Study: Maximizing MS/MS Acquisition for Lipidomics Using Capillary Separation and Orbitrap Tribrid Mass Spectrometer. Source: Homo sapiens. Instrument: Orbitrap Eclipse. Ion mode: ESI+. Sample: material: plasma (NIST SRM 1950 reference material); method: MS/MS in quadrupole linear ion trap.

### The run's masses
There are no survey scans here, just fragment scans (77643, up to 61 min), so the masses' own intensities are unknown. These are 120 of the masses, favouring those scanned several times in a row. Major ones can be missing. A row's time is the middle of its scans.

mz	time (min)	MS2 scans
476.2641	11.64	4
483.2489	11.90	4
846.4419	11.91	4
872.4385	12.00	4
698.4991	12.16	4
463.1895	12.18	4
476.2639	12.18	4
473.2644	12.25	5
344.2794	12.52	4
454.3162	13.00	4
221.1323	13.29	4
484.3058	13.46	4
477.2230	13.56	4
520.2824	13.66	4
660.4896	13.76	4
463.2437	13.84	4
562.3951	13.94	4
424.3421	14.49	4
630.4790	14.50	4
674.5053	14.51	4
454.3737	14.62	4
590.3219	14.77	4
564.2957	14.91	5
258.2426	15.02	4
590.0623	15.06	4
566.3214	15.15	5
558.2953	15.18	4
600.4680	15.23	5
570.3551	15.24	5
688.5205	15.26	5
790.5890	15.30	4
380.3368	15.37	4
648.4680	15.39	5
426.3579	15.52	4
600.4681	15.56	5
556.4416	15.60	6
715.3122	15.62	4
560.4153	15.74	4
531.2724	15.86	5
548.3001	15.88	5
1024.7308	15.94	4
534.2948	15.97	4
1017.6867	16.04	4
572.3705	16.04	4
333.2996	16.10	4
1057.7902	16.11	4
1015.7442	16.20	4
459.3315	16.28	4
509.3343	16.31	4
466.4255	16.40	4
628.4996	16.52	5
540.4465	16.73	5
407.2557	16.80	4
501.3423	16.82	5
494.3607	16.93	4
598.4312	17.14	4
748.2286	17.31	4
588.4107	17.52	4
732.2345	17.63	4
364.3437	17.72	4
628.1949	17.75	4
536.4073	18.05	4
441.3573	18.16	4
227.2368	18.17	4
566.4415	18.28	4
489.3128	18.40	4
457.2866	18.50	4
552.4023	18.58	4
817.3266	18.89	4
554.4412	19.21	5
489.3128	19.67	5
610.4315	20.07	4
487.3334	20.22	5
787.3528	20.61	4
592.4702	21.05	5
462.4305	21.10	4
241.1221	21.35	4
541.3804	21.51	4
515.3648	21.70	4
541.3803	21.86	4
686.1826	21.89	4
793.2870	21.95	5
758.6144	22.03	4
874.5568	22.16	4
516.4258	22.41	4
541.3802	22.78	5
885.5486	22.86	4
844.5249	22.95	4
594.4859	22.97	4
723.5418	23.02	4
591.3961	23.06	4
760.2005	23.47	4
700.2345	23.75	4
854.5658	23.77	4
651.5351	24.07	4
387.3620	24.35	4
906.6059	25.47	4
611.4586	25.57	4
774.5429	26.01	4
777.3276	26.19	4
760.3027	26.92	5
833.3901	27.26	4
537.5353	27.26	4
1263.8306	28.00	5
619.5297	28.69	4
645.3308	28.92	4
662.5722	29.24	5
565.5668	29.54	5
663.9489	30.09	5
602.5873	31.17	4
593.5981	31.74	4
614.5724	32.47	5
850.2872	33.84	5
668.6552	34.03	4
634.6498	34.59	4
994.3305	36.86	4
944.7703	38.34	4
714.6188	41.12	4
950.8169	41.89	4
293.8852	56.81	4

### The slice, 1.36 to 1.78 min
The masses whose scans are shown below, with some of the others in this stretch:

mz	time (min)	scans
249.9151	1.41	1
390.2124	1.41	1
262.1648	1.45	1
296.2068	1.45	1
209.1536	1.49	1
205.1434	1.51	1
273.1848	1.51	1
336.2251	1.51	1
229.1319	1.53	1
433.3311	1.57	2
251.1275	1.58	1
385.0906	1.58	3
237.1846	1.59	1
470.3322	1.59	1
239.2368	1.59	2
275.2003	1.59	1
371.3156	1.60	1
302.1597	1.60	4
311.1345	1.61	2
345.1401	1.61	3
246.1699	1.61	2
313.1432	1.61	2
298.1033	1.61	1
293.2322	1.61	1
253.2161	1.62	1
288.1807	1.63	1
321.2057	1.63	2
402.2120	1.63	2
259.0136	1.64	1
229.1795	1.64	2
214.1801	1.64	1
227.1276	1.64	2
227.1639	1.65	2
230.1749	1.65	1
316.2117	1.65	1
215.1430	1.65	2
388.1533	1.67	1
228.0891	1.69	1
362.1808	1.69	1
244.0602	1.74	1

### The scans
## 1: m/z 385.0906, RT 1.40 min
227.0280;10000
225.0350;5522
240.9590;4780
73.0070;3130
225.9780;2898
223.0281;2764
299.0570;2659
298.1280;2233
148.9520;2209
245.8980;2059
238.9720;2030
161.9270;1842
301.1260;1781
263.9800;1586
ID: Reads as siloxane background ion. A better scan would help confirm this.

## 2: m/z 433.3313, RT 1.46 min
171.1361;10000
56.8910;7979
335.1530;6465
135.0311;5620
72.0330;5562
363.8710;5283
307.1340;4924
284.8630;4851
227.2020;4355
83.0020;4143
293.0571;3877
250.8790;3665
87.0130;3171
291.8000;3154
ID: Tentative composition C27H45O4+. Some main peaks are unassigned, so the spectrum may be mixed.

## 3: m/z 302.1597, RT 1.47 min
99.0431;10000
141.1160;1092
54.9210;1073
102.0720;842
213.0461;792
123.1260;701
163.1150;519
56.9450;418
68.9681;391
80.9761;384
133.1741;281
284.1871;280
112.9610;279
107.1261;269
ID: Tentative composition C14H24NO6+.
Assigned peaks:
  99.0431 = C5H7O2+

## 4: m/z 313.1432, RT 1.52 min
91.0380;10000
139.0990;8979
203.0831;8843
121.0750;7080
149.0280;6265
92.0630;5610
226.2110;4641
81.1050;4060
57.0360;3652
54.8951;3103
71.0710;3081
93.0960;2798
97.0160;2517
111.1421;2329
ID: Tentative composition C19H21O4+. Some main peaks are unassigned, so the spectrum may be mixed.

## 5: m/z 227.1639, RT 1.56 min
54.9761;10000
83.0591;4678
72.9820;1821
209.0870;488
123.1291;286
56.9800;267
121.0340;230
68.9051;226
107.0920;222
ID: The ion is C13H23O3+. A better scan would help confirm this. Some main peaks are unassigned, so the spectrum may be mixed.

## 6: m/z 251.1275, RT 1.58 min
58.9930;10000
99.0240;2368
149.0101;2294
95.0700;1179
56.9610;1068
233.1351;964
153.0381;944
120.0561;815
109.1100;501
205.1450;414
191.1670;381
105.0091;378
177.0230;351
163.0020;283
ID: The ion is C14H19O4+. A better scan would help confirm this. Some main peaks are unassigned, so the spectrum may be mixed.

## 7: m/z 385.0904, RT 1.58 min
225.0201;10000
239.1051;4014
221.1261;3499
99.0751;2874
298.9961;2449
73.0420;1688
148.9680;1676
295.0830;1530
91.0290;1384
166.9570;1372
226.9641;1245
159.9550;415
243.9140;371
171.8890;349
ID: Reads as siloxane background ion. A better scan would help confirm this.

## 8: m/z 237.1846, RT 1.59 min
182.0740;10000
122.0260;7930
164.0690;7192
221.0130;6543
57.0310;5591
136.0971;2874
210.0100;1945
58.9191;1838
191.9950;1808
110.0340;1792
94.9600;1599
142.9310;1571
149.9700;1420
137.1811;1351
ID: Tentative composition C15H25O2+. Some main peaks are unassigned, so the spectrum may be mixed.

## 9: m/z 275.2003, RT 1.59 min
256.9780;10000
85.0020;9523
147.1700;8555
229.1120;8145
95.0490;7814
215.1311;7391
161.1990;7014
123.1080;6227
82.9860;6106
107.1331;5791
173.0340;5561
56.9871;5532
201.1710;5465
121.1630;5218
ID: Tentative composition C18H27O2+.

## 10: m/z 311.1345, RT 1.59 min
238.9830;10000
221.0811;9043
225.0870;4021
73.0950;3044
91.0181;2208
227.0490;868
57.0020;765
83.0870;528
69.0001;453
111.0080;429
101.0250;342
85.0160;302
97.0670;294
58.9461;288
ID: Reads as siloxane background ion. A better scan would help confirm this.

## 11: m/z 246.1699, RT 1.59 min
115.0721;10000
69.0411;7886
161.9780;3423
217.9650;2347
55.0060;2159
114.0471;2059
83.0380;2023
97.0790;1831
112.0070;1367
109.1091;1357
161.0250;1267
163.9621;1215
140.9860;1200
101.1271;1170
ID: Tentative composition C12H24NO4+. Some main peaks are unassigned, so the spectrum may be mixed.

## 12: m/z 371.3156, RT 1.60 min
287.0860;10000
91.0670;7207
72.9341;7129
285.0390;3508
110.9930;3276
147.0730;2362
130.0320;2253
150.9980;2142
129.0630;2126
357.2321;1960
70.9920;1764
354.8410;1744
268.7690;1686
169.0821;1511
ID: No formula scored well. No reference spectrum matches.

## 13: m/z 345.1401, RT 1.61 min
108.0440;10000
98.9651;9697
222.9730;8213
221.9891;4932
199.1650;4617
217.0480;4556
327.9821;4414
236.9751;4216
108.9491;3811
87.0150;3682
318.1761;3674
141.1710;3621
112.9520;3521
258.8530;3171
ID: No formula scored well. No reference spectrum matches.

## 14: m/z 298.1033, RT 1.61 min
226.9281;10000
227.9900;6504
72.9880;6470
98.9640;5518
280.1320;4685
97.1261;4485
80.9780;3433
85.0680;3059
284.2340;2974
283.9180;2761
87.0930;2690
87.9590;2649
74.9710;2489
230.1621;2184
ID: No formula scored well. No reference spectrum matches.

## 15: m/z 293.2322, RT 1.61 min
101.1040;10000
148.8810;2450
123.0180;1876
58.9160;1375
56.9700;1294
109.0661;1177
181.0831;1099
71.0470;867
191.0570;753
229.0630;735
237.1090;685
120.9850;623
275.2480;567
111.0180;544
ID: No formula scored well. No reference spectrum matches.

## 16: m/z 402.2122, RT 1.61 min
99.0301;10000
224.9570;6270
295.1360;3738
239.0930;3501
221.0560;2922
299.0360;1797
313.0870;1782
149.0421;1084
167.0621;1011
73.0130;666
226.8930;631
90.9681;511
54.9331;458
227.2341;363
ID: Reads as siloxane background ion. A better scan would help confirm this.

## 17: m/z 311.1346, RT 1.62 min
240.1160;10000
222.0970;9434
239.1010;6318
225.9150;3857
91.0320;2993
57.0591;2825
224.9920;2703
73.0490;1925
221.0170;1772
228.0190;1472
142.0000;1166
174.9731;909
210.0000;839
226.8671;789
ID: Reads as siloxane background ion. A better scan would help confirm this.

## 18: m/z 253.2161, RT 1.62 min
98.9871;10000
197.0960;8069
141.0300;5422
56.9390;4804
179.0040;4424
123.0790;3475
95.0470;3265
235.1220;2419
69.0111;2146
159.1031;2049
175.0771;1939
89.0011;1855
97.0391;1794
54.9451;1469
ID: No formula scored well. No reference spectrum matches.

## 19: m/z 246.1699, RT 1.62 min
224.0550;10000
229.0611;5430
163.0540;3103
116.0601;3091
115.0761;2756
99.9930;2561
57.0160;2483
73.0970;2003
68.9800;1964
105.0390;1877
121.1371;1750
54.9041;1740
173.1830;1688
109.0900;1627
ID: Tentative composition C12H24NO4+. Some main peaks are unassigned, so the spectrum may be mixed.

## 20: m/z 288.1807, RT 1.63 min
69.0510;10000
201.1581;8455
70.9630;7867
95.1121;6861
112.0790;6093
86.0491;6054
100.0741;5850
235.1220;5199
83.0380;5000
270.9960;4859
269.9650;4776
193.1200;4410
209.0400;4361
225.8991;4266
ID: No formula scored well. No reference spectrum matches.

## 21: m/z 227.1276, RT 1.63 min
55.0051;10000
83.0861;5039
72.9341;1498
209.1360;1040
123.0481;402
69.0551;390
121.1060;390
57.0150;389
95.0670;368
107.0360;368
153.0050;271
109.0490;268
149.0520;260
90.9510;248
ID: Tentative composition C12H19O4+. Some main peaks are unassigned, so the spectrum may be mixed.

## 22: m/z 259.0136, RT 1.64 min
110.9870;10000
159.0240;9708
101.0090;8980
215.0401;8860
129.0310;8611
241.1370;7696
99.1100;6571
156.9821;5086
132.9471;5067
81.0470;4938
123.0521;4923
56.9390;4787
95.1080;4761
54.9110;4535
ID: No formula scored well. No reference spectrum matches.

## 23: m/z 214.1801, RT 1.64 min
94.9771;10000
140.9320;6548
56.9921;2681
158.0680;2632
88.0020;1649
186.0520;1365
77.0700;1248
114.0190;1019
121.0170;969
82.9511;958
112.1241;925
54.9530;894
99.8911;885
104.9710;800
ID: Tentative composition C12H24NO2+. Some main peaks are unassigned, so the spectrum may be mixed.

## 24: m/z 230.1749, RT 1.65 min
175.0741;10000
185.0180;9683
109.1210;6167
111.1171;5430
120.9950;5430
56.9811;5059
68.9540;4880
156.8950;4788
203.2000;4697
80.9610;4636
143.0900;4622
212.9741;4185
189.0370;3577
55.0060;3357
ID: Tentative composition C12H24NO3+. Some main peaks are unassigned, so the spectrum may be mixed.

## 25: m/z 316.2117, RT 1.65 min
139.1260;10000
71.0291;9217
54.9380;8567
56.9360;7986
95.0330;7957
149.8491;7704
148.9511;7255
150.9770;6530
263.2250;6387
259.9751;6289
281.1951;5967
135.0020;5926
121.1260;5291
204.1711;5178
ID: Tentative composition C16H30NO5+. Some main peaks are unassigned, so the spectrum may be mixed.

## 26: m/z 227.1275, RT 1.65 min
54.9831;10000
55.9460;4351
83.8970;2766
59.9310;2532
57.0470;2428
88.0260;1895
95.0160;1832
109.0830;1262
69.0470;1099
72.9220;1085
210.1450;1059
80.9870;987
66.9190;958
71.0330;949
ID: Tentative composition C12H19O4+. A better scan would help confirm this. Some main peaks are unassigned, so the spectrum may be mixed.

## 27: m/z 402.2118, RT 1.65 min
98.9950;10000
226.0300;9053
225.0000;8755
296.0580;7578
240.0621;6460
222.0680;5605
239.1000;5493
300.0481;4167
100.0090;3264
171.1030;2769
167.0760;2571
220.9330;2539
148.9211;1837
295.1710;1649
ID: Reads as siloxane background ion. A better scan would help confirm this.

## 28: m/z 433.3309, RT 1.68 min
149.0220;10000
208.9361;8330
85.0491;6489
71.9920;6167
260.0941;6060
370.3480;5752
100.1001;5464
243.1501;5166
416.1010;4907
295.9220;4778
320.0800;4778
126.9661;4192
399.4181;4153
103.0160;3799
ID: Tentative composition C27H45O4+. Some main peaks are unassigned, so the spectrum may be mixed.

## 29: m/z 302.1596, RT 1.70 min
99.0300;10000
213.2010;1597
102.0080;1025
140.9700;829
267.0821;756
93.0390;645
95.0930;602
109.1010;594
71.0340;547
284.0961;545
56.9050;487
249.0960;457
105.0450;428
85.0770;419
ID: The ion is C14H24NO6+. A better scan would help confirm this.

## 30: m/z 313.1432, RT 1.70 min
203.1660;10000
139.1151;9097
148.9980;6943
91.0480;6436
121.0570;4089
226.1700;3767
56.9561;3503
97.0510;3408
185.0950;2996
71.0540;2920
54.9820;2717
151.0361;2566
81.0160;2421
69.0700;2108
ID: No formula scored well. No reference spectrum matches.

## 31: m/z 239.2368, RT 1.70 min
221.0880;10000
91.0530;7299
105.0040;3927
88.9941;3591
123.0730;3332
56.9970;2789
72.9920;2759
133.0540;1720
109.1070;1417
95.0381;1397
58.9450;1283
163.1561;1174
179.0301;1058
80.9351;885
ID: No formula scored well. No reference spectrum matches.

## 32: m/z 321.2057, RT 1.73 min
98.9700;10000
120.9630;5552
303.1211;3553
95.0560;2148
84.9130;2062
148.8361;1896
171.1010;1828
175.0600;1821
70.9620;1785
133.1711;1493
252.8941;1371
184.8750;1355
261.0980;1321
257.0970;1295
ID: No formula scored well. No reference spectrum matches.

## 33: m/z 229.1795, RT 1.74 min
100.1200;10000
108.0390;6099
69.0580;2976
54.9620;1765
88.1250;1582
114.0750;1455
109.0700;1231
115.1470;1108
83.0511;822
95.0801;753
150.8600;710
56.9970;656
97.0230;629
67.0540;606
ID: No formula scored well. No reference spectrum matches.

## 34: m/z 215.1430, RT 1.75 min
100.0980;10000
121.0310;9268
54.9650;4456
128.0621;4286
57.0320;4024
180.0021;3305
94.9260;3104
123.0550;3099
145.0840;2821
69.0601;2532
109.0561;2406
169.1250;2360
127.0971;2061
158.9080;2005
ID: No formula scored well. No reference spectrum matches.

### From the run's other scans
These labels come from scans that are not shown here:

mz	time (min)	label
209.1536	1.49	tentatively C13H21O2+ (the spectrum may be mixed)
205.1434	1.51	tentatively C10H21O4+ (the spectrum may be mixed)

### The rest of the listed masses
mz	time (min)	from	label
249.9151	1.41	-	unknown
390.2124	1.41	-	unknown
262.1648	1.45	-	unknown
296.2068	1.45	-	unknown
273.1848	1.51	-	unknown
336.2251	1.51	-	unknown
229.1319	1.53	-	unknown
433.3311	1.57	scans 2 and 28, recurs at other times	tentatively C27H45O4+ (the spectrum may be mixed) (perhaps background, or a peak's tail)
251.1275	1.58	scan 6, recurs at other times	probably C14H19O4+ (the spectrum may be mixed) (perhaps background, or a peak's tail)
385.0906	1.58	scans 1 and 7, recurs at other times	probably a siloxane background ion (perhaps background, or a peak's tail)
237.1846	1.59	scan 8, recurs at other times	tentatively C15H25O2+ (the spectrum may be mixed) (perhaps background, or a peak's tail)
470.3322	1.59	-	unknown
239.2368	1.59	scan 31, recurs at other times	unknown (perhaps background, or a peak's tail)
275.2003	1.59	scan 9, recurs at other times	tentatively C18H27O2+ (perhaps background, or a peak's tail)
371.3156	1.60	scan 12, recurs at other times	unknown (perhaps background, or a peak's tail)
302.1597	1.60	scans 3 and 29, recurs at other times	tentatively C14H24NO6+ (perhaps background, or a peak's tail)
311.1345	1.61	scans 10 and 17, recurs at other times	probably a siloxane background ion (perhaps background, or a peak's tail)
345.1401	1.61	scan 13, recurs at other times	unknown (perhaps background, or a peak's tail)
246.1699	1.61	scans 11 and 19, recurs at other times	tentatively C12H24NO4+ (the spectrum may be mixed) (perhaps background, or a peak's tail)
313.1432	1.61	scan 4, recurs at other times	tentatively C19H21O4+ (the spectrum may be mixed) (perhaps background, or a peak's tail)
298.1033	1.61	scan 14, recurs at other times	unknown (perhaps background, or a peak's tail)
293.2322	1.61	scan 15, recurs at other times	unknown (perhaps background, or a peak's tail)
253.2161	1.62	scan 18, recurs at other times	unknown (perhaps background, or a peak's tail)
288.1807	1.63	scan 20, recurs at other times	unknown (perhaps background, or a peak's tail)
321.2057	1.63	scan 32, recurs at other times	unknown (perhaps background, or a peak's tail)
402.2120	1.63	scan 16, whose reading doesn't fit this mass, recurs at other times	unknown (perhaps background, or a peak's tail)
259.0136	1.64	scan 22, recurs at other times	unknown (perhaps background, or a peak's tail)
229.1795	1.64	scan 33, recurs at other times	unknown (perhaps background, or a peak's tail)
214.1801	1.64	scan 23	tentatively C12H24NO2+ (the spectrum may be mixed)
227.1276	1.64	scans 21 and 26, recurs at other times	tentatively C12H19O4+ (the spectrum may be mixed) (perhaps background, or a peak's tail)
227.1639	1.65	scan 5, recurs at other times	probably C13H23O3+ (the spectrum may be mixed) (perhaps background, or a peak's tail)
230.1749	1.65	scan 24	tentatively C12H24NO3+ (the spectrum may be mixed)
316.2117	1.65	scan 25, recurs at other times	tentatively C16H30NO5+ (the spectrum may be mixed) (perhaps background, or a peak's tail)
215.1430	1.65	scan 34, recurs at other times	unknown (perhaps background, or a peak's tail)
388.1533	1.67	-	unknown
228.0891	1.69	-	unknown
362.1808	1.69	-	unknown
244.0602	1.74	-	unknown